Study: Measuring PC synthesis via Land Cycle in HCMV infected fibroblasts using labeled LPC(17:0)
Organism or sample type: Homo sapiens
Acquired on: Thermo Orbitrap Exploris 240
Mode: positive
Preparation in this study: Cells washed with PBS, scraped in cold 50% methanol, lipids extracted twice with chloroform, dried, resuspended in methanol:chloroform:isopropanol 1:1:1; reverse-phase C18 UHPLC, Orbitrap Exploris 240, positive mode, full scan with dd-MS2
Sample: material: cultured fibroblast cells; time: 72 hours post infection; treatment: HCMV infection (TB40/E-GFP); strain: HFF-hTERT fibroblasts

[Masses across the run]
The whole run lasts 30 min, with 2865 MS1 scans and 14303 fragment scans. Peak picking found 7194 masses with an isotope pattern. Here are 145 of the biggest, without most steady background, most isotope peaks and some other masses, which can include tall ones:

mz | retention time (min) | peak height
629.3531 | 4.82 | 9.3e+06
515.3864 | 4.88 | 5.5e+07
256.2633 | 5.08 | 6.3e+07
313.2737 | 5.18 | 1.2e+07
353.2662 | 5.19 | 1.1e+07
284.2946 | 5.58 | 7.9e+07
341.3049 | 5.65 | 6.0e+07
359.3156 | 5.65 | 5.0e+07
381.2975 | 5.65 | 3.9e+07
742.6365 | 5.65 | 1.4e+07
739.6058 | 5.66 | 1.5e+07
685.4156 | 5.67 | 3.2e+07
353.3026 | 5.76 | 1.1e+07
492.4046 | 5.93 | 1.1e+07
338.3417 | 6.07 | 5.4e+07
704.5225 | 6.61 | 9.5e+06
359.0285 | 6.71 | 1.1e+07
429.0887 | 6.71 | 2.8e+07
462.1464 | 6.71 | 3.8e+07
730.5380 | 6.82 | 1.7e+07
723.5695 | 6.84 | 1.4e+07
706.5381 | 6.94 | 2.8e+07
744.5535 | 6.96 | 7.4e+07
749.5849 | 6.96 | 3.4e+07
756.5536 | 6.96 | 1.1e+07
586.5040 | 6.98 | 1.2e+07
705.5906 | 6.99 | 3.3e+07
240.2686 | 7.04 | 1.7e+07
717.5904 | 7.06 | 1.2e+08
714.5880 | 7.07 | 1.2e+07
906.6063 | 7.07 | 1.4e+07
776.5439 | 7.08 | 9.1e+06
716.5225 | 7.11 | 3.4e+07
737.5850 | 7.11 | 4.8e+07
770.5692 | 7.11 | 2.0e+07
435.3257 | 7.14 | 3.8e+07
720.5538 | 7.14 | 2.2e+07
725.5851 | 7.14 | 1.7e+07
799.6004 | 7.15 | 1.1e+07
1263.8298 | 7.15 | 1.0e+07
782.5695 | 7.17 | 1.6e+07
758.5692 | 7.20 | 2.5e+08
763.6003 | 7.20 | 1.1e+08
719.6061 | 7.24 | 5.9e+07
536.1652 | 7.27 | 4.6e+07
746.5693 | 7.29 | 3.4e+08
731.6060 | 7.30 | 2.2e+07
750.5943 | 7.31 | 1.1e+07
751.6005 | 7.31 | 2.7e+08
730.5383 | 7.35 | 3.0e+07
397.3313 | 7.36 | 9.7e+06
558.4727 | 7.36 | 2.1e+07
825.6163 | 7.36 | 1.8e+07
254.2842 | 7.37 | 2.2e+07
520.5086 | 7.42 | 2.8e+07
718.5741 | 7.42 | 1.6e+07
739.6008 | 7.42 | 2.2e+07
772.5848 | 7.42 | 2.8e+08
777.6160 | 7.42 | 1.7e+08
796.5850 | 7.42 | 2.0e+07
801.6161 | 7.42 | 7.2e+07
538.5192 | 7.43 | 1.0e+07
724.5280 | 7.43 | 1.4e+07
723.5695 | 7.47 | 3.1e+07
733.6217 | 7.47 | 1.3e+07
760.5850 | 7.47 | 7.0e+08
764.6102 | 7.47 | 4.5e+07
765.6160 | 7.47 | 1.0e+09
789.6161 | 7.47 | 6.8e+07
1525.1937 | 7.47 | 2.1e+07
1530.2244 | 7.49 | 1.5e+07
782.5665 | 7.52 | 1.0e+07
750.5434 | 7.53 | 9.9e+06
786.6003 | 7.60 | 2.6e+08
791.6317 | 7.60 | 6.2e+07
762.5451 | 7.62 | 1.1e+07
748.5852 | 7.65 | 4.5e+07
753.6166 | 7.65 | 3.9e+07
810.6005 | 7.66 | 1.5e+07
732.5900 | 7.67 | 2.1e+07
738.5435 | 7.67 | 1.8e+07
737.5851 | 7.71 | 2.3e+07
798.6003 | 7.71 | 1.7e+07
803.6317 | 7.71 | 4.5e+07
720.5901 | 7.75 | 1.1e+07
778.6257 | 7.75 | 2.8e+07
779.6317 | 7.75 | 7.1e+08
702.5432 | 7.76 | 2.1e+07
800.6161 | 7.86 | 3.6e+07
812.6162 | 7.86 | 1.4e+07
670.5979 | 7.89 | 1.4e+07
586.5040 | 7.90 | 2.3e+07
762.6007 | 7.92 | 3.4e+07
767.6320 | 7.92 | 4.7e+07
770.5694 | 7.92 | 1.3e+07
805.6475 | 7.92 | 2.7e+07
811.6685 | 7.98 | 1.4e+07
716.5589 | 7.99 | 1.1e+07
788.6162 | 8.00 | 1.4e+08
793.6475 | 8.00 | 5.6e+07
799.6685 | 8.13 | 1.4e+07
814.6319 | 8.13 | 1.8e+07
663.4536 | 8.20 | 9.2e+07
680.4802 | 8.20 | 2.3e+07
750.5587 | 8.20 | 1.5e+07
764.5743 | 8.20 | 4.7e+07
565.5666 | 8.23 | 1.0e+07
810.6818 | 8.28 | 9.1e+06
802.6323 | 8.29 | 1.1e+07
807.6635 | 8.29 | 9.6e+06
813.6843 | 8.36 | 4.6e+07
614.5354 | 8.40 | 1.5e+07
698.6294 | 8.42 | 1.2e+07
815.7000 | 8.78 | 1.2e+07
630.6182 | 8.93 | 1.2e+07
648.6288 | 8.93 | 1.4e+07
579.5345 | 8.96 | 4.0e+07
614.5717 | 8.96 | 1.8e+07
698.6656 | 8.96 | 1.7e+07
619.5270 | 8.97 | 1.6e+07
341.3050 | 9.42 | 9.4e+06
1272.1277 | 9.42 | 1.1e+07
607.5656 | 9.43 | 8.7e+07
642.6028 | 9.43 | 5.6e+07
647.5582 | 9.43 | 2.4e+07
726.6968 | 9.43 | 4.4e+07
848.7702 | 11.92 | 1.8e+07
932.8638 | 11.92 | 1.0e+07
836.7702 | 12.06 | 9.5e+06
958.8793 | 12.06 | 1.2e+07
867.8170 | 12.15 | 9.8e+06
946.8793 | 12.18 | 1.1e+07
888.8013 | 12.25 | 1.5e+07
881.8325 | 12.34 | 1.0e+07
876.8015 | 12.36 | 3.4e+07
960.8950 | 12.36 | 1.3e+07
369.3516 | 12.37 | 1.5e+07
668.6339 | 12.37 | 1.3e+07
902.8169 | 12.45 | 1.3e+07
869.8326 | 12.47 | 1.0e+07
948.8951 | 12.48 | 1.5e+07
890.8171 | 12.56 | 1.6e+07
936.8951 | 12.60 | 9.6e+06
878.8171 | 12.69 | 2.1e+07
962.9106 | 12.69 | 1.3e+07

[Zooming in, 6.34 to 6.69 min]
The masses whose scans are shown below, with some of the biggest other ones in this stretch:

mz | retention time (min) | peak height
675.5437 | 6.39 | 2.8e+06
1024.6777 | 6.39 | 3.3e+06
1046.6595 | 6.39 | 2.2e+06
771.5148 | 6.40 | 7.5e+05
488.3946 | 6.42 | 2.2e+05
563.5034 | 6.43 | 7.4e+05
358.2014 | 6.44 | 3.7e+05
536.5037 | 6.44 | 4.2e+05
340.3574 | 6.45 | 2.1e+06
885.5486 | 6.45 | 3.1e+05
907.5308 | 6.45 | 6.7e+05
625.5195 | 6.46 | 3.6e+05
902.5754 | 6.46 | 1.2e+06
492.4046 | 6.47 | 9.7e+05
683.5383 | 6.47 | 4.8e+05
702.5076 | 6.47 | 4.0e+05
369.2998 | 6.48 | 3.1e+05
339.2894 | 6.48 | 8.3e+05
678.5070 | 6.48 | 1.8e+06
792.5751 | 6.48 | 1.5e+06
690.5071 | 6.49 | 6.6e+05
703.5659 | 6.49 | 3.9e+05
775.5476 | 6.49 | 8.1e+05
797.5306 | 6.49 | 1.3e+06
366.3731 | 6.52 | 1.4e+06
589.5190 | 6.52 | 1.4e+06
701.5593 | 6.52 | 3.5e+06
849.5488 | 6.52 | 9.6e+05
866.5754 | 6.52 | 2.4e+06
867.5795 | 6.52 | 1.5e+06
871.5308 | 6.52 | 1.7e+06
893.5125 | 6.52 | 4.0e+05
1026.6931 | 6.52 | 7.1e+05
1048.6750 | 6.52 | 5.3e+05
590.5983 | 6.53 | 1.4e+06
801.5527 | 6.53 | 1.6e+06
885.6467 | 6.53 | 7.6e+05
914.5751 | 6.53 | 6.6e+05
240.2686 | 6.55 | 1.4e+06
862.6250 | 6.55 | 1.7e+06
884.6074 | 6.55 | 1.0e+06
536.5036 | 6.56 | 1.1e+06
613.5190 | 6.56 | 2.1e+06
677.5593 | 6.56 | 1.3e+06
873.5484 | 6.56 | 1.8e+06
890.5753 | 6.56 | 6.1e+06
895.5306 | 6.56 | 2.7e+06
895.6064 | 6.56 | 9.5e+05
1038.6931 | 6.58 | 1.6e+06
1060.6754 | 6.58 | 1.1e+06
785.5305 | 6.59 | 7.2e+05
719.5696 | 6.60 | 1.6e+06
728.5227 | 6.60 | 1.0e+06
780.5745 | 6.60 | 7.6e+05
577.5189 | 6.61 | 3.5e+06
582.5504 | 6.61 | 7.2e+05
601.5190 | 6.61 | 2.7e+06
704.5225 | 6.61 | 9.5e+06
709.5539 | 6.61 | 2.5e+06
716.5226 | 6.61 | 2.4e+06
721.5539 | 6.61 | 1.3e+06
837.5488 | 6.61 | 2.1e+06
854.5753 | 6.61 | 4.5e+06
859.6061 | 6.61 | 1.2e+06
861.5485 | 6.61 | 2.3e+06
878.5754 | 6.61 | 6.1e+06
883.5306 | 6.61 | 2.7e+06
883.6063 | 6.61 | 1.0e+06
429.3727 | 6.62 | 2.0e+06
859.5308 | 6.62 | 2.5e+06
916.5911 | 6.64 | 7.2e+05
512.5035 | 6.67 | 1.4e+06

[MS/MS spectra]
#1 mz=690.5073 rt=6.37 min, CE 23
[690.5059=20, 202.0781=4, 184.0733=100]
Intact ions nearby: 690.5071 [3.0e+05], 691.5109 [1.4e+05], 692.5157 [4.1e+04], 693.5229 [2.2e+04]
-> Lipid: PC 29:1 (C37H72NO8P, [M+H]+).
Peaks: 184.0733: C5H15NO4P+; 690.5059: C37H73NO8P+ (precursor)

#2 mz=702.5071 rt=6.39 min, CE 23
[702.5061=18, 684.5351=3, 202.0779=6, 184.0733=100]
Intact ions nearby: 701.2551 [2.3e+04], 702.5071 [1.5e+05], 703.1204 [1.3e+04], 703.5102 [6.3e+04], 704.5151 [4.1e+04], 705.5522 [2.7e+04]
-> [M+H]+ of PC 30:2, C38H72NO8P (rule-based lipid annotation).
Peaks: 184.0733: C5H15NO4P+; 702.5061: C38H73NO8P+ (precursor)

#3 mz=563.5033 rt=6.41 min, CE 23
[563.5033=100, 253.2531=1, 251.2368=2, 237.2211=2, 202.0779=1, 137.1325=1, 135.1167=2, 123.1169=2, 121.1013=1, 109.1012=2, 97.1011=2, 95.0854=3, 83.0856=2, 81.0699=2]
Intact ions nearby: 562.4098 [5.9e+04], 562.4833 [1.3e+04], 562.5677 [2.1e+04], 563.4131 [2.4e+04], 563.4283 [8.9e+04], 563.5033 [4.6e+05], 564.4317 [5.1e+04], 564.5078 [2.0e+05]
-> The ion is C36H67O4+. Class: Glycerolipids.
Peaks: 81.0699: C6H9+; 83.0856: C6H11+; 95.0854: C7H11+; 97.1011: C7H13+; 109.1012: C8H13+; 121.1013: C9H13+; 123.1169: C9H15+; 135.1167: C10H15+; 137.1325: C10H17+; 237.2211: C16H29O+; 251.2368: C17H31O+; 253.2531: C17H33O+; 563.5033: C36H67O4+ (precursor)

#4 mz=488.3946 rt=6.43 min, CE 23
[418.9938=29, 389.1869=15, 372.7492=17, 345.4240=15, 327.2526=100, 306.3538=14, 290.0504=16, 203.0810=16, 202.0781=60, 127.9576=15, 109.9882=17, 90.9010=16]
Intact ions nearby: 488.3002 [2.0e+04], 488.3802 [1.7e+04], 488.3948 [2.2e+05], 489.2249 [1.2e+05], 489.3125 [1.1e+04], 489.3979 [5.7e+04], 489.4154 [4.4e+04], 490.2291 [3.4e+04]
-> Ion formula probably C27H54NO6+.

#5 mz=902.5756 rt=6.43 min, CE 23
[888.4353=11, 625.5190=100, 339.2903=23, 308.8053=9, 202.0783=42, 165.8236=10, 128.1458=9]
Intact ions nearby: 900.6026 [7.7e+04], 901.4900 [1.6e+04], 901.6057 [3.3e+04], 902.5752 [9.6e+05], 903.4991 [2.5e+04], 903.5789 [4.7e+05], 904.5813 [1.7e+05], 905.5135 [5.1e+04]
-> The ion is C47H85NO13P+. Class: Glycerophospholipids. This ion alone may not settle the call.
Peaks: 625.5190: C41H69O4+

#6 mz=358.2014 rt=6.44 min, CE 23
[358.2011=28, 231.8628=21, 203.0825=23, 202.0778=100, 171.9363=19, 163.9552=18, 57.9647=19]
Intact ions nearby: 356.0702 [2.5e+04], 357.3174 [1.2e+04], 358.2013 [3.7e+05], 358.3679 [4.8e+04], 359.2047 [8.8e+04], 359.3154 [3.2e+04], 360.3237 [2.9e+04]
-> Ion formula probably C21H28NO4+. This scan alone may not settle the call.

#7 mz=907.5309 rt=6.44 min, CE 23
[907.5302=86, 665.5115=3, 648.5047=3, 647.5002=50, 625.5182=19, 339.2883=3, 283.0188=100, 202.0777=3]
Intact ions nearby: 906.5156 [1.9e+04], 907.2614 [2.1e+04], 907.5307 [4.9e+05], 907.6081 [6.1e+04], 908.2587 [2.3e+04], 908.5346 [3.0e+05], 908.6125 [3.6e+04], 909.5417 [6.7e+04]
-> Elutes with scan 5, and the two masses fit one molecule, C47H81O13P, as [M+NH4]+ there and [M+Na]+ here. That would make the ion C47H81NaO13P+.
Peaks: 283.0188: C6H13NaO9P+; 907.5302: C47H81NaO13P+ (precursor)

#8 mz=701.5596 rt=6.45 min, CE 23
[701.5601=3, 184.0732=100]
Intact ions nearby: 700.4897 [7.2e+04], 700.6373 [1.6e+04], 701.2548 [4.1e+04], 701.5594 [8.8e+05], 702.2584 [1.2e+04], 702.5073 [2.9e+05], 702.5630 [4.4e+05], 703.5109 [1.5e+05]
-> Lipid SM 34:2;O2 (C39H77N2O6P, [M+H]+); chains and positions are not fixed.
Peaks: 184.0732: C5H15NO4P+; 701.5601: C39H78N2O6P+ (precursor)

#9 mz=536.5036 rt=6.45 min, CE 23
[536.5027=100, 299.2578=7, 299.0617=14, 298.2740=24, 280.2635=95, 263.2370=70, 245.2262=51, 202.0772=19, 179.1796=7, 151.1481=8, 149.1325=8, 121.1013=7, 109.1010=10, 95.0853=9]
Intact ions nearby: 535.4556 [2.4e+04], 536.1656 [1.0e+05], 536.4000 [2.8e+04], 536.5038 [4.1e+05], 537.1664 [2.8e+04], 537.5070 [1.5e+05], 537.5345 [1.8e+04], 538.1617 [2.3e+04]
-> The ion is C34H66NO3+.
Peaks: 95.0853: C7H11+; 109.1010: C8H13+; 121.1013: C9H13+; 149.1325: C11H17+; 151.1481: C11H19+; 179.1796: C13H23+; 245.2262: C18H29+; 263.2370: C18H31O+; 280.2635: C18H34NO+; 298.2740: C18H36NO2+; 299.2578: C18H35O3+; 536.5027: C34H66NO3+ (precursor)

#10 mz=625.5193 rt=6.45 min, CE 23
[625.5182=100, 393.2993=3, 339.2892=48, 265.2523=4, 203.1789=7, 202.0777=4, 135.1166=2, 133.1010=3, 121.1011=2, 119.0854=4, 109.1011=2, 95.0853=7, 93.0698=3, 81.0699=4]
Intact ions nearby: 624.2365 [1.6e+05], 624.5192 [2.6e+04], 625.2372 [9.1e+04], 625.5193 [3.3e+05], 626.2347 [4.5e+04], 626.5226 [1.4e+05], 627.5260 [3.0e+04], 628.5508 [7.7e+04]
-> Elutes with scan 7, whose fragments include this mass, so it may be a piece formed before the scan. Without that clue: The ion is C41H69O4+. Class: Glycerolipids.
Peaks: 81.0699: C6H9+; 93.0698: C7H9+; 95.0853: C7H11+; 109.1011: C8H13+; 119.0854: C9H11+; 121.1011: C9H13+; 133.1010: C10H13+; 135.1166: C10H15+; 203.1789: C15H23+; 265.2523: C18H33O+; 339.2892: C21H39O3+; 393.2993: C24H41O4+; 625.5182: C41H69O4+ (precursor)

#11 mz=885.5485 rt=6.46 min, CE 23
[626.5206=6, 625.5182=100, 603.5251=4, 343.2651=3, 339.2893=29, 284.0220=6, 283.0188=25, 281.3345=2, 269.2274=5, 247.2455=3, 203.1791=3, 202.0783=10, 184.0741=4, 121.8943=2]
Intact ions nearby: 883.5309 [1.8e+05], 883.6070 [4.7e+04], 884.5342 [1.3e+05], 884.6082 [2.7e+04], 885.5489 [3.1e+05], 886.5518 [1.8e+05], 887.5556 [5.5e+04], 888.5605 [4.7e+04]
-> Appears at about the same time as scan 7, and together they fit one molecule, C47H81O13P, as [M+Na]+ there and [M+H]+ here. The ion is then C47H82O13P+.
Peaks: 339.2893: C21H39O3+

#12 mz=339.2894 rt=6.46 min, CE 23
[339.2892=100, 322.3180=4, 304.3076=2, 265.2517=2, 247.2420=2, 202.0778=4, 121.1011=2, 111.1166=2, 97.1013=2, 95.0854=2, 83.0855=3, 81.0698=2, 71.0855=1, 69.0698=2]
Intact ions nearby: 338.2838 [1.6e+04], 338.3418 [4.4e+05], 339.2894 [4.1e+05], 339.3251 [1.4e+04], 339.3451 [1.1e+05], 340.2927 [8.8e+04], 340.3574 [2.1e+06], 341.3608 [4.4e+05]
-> The ion is C21H39O3+.
Peaks: 69.0698: C5H9+; 71.0855: C5H11+; 81.0698: C6H9+; 83.0855: C6H11+; 95.0854: C7H11+; 97.1013: C7H13+; 111.1166: C8H15+; 121.1011: C9H13+; 247.2420: C18H31+ loss of C3H8O3; 265.2517: C18H33O+ loss of C3H6O2; 339.2892: C21H39O3+ (precursor)

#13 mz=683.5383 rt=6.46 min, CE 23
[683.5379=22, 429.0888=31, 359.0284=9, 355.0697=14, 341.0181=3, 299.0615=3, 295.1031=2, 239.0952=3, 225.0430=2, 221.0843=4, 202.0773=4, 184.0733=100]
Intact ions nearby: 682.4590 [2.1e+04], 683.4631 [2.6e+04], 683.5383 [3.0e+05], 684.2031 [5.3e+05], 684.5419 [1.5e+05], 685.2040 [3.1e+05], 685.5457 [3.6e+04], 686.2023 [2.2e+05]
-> Reads as siloxane background ion. The spectrum may be mixed.

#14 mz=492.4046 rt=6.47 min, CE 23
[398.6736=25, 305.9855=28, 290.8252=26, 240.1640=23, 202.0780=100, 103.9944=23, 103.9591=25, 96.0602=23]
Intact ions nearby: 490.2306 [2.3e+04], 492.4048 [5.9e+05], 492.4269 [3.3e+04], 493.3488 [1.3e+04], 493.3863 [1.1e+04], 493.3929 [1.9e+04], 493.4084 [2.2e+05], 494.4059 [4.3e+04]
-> Ion formula probably C30H54NO4+. This scan alone may not settle the call. Much of the strong signal is not assigned to this ion.

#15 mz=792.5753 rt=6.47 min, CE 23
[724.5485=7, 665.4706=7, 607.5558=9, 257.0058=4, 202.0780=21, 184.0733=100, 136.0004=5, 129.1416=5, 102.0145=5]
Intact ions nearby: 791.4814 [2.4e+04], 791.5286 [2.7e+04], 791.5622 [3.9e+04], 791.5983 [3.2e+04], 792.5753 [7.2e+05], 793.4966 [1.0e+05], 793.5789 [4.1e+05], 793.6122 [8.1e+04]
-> C42H83NO10P+; most likely C42H82NO10P as [M+H]+. No structure assigned. Class: Glycerophospholipids.
Peaks: 184.0733: C5H15NO4P+; 257.0058: C6H10O9P+; 724.5485: C38H79NO9P+ loss of C4H4O

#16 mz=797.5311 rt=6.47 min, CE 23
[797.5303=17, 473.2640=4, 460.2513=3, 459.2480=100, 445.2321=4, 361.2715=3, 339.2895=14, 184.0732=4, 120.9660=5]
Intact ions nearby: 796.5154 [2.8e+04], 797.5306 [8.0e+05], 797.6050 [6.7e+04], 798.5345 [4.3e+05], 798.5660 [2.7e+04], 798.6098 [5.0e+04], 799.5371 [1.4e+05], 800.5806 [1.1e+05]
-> Ion formula probably C42H79NaO10P+.
Peaks: 339.2895: C21H39O3+; 445.2321: C20H39NaO7P+; 459.2480: C21H41NaO7P+; 797.5303: C42H79NaO10P+ (precursor)

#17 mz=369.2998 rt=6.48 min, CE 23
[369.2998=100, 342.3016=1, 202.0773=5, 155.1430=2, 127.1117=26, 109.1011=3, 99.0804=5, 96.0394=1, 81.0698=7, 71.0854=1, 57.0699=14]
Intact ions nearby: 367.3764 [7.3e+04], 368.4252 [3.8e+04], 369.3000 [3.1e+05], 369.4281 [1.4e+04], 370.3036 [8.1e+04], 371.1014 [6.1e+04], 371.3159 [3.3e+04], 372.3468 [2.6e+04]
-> The ion is C22H41O4+. Class: Fatty Acyls. May be an in-source fragment.
Peaks: 57.0699: C4H9+; 71.0854: C5H11+; 81.0698: C6H9+; 99.0804: C6H11O+; 109.1011: C8H13+; 127.1117: C8H15O+; 155.1430: C10H19O+; 369.2998: C22H41O4+ (precursor)

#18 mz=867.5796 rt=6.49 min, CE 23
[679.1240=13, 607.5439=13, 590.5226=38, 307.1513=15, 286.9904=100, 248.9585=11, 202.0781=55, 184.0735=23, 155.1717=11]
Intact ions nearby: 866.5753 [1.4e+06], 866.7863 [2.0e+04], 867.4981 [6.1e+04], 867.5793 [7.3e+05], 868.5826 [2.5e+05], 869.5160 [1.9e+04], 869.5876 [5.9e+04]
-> The ion is C46H84NaO13+. This ion alone may not settle the call.
Peaks: 202.0781: C16H10+•; 307.1513: C15H24NaO5+; 607.5439: C40H72NaO2+

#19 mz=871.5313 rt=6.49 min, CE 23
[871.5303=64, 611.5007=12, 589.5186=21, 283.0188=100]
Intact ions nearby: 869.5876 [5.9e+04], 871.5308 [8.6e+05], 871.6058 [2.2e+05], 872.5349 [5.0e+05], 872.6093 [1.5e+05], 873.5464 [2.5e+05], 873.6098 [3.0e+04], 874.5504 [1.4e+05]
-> C44H81NaO13P+; most likely C44H81O13P as [M+Na]+. No structure assigned. Class: Glycerophospholipids.
Peaks: 283.0188: C6H13NaO9P+; 589.5186: C38H69O4+; 871.5303: C44H81NaO13P+ (precursor)

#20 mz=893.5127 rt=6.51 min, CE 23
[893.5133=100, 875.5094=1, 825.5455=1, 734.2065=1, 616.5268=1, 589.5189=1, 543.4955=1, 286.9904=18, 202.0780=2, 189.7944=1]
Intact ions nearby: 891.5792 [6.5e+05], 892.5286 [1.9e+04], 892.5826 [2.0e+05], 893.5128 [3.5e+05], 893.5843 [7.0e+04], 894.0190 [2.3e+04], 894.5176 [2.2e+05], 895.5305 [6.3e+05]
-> Comes out with scan 19, and together they fit one molecule, C44H81O13P, as [M+Na]+ there and [M+2Na-H]+ here. Without that clue: Ion formula probably C46H79NaO13P+. This scan alone may not settle the call.

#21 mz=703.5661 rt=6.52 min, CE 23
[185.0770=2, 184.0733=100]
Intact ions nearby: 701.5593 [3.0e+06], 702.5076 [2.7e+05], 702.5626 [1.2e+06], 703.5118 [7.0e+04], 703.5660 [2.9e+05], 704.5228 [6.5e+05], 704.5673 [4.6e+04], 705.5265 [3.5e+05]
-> A weak lead: SM 34:2;O2, C39H77N2O6P, [M+H]+. The selected precursor is its M+2 isotope peak.

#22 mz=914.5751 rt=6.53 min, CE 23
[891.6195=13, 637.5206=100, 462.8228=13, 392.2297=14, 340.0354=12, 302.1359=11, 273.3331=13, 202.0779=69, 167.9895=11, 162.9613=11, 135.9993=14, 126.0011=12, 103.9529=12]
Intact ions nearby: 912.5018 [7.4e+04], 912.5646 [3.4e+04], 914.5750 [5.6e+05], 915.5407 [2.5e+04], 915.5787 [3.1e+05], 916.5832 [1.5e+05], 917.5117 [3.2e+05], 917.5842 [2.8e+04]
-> Ion formula probably C48H85NO13P+. This ion alone may not settle the call.
Peaks: 302.1359: C10H25NO7P+

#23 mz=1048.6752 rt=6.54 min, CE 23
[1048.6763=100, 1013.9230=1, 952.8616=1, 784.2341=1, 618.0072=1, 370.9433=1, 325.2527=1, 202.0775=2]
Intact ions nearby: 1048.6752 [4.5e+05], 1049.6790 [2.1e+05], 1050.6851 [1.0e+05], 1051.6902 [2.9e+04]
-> The ion is C52H99NNaO18+. This ion alone may not settle the call.

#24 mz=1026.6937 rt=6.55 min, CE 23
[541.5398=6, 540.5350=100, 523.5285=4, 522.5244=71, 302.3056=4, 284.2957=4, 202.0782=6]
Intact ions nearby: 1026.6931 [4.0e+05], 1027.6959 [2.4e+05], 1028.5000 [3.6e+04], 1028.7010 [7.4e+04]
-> The ion is C52H100NO18+. Much of the strong signal is not assigned to this ion.

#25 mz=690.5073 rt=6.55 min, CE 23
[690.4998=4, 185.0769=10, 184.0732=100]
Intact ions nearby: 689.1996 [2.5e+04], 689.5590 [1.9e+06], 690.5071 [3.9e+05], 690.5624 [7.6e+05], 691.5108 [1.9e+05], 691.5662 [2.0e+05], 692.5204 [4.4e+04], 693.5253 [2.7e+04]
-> C37H73NO8P+; most likely C37H72NO8P as [M+H]+. No structure assigned. Class: Glycerophospholipids. The spectrum may be mixed.
Peaks: 184.0732: C5H15NO4P+; 690.4998: C37H73NO8P+ (precursor)

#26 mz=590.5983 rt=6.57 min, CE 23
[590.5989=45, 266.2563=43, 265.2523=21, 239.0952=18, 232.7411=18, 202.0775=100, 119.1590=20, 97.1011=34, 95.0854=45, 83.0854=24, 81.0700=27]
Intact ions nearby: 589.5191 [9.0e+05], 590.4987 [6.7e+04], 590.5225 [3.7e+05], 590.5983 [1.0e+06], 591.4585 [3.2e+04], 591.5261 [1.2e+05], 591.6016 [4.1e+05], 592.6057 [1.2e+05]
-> Unassigned.

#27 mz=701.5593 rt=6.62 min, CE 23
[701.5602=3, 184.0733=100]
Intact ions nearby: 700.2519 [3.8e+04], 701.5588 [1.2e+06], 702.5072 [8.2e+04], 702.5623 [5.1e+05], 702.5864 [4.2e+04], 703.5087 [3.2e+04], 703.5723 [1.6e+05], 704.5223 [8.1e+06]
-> Lipid SM 34:2;O2 (C39H77N2O6P, [M+H]+); chains and positions are not fixed.
Peaks: 184.0733: C5H15NO4P+; 701.5602: C39H78N2O6P+ (precursor)

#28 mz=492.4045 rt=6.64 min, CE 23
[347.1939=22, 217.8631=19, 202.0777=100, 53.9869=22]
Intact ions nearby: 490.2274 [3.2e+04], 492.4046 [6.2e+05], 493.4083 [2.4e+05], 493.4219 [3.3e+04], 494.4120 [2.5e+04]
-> Ion formula probably C30H54NO4+. This scan alone may not settle the call.

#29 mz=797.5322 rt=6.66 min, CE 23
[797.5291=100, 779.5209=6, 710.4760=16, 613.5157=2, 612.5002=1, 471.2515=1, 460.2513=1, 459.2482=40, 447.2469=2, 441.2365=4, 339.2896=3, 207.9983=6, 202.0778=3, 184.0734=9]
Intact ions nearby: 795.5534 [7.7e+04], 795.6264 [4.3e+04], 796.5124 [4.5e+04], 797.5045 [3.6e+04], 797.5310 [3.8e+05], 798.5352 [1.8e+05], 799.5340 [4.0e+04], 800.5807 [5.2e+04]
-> Ion formula probably C42H79NaO10P+. Class: Glycerophospholipids.
Peaks: 339.2896: C21H39O3+; 441.2365: C21H39NaO6P+; 459.2482: C21H41NaO7P+; 779.5209: C42H77NaO9P+ loss of H2O; 797.5291: C42H79NaO10P+ (precursor)

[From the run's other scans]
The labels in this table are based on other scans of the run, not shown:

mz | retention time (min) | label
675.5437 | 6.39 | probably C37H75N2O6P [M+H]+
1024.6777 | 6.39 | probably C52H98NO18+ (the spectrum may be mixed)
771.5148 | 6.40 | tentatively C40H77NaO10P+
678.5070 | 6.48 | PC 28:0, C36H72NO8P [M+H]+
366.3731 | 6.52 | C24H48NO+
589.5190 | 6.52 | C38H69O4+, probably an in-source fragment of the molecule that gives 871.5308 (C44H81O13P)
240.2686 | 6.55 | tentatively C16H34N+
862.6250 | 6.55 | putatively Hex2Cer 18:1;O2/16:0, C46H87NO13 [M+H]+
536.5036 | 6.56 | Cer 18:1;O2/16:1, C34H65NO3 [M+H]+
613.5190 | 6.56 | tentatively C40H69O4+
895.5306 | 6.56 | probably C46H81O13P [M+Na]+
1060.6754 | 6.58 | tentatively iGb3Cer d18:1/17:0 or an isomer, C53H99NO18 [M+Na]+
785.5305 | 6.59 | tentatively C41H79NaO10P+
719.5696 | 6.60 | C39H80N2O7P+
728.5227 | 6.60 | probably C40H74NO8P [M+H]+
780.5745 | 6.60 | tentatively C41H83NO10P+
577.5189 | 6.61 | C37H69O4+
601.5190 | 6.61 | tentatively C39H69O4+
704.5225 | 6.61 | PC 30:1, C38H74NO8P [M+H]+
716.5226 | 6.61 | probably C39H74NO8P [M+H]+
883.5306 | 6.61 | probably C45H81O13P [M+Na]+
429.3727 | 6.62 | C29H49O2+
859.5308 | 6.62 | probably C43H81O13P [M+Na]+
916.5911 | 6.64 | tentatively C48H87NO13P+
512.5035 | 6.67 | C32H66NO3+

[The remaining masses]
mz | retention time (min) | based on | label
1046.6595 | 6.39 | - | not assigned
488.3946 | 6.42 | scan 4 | tentatively C27H54NO6+
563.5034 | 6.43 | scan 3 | C36H67O4+
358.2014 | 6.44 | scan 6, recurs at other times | tentatively C21H28NO4+ (perhaps background, or a peak's tail)
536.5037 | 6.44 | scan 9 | C34H66NO3+
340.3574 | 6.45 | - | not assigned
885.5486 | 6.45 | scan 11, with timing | probably [M+H]+ of the molecule that gives 907.5308 (C47H81O13P)
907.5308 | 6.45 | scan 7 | probably C47H81O13P [M+Na]+
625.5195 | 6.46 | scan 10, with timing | C41H69O4+, probably an in-source fragment of the molecule that gives 907.5308 (C47H81O13P)
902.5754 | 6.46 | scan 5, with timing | probably [M+NH4]+ of the molecule that gives 907.5308 (C47H81O13P)
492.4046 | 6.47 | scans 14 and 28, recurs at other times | tentatively C30H54NO4+ (the spectrum may be mixed) (perhaps background, or a peak's tail)
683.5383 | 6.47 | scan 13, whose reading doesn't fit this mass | not assigned
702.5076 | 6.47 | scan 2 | PC 30:2, C38H72NO8P [M+H]+
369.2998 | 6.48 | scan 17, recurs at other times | C22H41O4+ (perhaps background, or a peak's tail)
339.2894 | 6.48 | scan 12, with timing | C21H39O3+, probably an in-source fragment of the molecule that gives 797.5306 (tentatively C42H79O10P)
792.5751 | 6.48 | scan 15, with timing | probably [M+NH4]+ of the molecule that gives 797.5306 (tentatively C42H79O10P)
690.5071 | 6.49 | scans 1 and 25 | PC 29:1, C37H72NO8P [M+H]+
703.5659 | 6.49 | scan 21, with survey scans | probably an isotope peak of 701.5593
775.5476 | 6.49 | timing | probably [M+H]+ of the molecule that gives 797.5306 (tentatively C42H79O10P)
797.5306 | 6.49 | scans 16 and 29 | tentatively C42H79NaO10P+, which with 775.5476, 792.5751 and 339.2894 fits [M+Na]+ of C42H79O10P
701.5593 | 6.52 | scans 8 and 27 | SM 34:2;O2, C39H77N2O6P [M+H]+
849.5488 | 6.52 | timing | probably [M+H]+ of the molecule that gives 871.5308 (C44H81O13P)
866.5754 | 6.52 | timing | probably [M+NH4]+ of the molecule that gives 871.5308 (C44H81O13P)
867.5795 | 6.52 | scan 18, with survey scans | probably an isotope peak of 866.5754, and not the ion that its scan alone suggests
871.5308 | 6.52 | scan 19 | probably C44H81O13P [M+Na]+
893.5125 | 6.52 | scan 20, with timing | tentatively C46H79NaO13P+, though it may just be [M+2Na-H]+ of the molecule that gives 871.5308 (C44H81O13P)
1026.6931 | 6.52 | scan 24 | probably C52H100NO18+ (the spectrum may be mixed)
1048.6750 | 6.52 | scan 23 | probably C52H99NNaO18+
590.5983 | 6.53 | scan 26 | not assigned
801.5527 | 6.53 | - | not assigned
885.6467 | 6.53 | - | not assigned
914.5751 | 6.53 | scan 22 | tentatively C48H85NO13P+
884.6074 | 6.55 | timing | probably [M+Na]+ of the molecule that gives 862.6250 (putatively Hex2Cer 18:1;O2/16:0)
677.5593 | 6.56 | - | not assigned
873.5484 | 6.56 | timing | probably [M+H]+ of the molecule that gives 895.5306 (C46H81O13P)
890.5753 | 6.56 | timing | probably [M+NH4]+ of the molecule that gives 895.5306 (C46H81O13P)
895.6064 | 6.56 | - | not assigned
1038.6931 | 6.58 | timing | probably [M+H]+ of the molecule that gives 1060.6754 (tentatively iGb3Cer d18:1/17:0 or an isomer)
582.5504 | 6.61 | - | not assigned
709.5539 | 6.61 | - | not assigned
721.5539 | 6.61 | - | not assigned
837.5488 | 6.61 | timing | probably [M+H]+ of the molecule that gives 859.5308 (C43H81O13P)
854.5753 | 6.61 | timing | probably [M+NH4]+ of the molecule that gives 859.5308 (C43H81O13P)
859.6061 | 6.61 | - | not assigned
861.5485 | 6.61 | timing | probably [M+H]+ of the molecule that gives 883.5306 (C45H81O13P)
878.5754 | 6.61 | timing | probably [M+NH4]+ of the molecule that gives 883.5306 (C45H81O13P)
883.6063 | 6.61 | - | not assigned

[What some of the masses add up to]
- At 6.45 min, 4 masses probably come from one molecule, C47H81O13P: 907.5308 [M+Na]+, 885.5486 [M+H]+, 902.5754 [M+NH4]+ and 625.5195 fragment.
- At 6.49 min, 4 masses probably come from one molecule, C42H79O10P: 797.5306 [M+Na]+, 775.5476 [M+H]+, 792.5751 [M+NH4]+ and 339.2894 fragment.
- At 6.52 min, 4 masses probably come from one molecule, C44H81O13P: 871.5308 [M+Na]+, 849.5488 [M+H]+, 866.5754 [M+NH4]+ and 589.5190 fragment.
- At 6.55 min, 2 masses probably come from one molecule, putatively Hex2Cer 18:1;O2/16:0 (C46H87NO13): 862.6250 [M+H]+ and 884.6074 [M+Na]+.
- At 6.56 min, 3 masses probably come from one molecule, C46H81O13P: 895.5306 [M+Na]+, 873.5484 [M+H]+ and 890.5753 [M+NH4]+.
- At 6.58 min, 2 masses probably come from one molecule, tentatively iGb3Cer d18:1/17:0 or an isomer (C53H99NO18): 1060.6754 [M+Na]+ and 1038.6931 [M+H]+.
- At 6.61 min, 3 masses probably come from one molecule, C45H81O13P: 883.5306 [M+Na]+, 861.5485 [M+H]+ and 878.5754 [M+NH4]+.
- At 6.62 min, 3 masses probably come from one molecule, C43H81O13P: 859.5308 [M+Na]+, 837.5488 [M+H]+ and 854.5753 [M+NH4]+.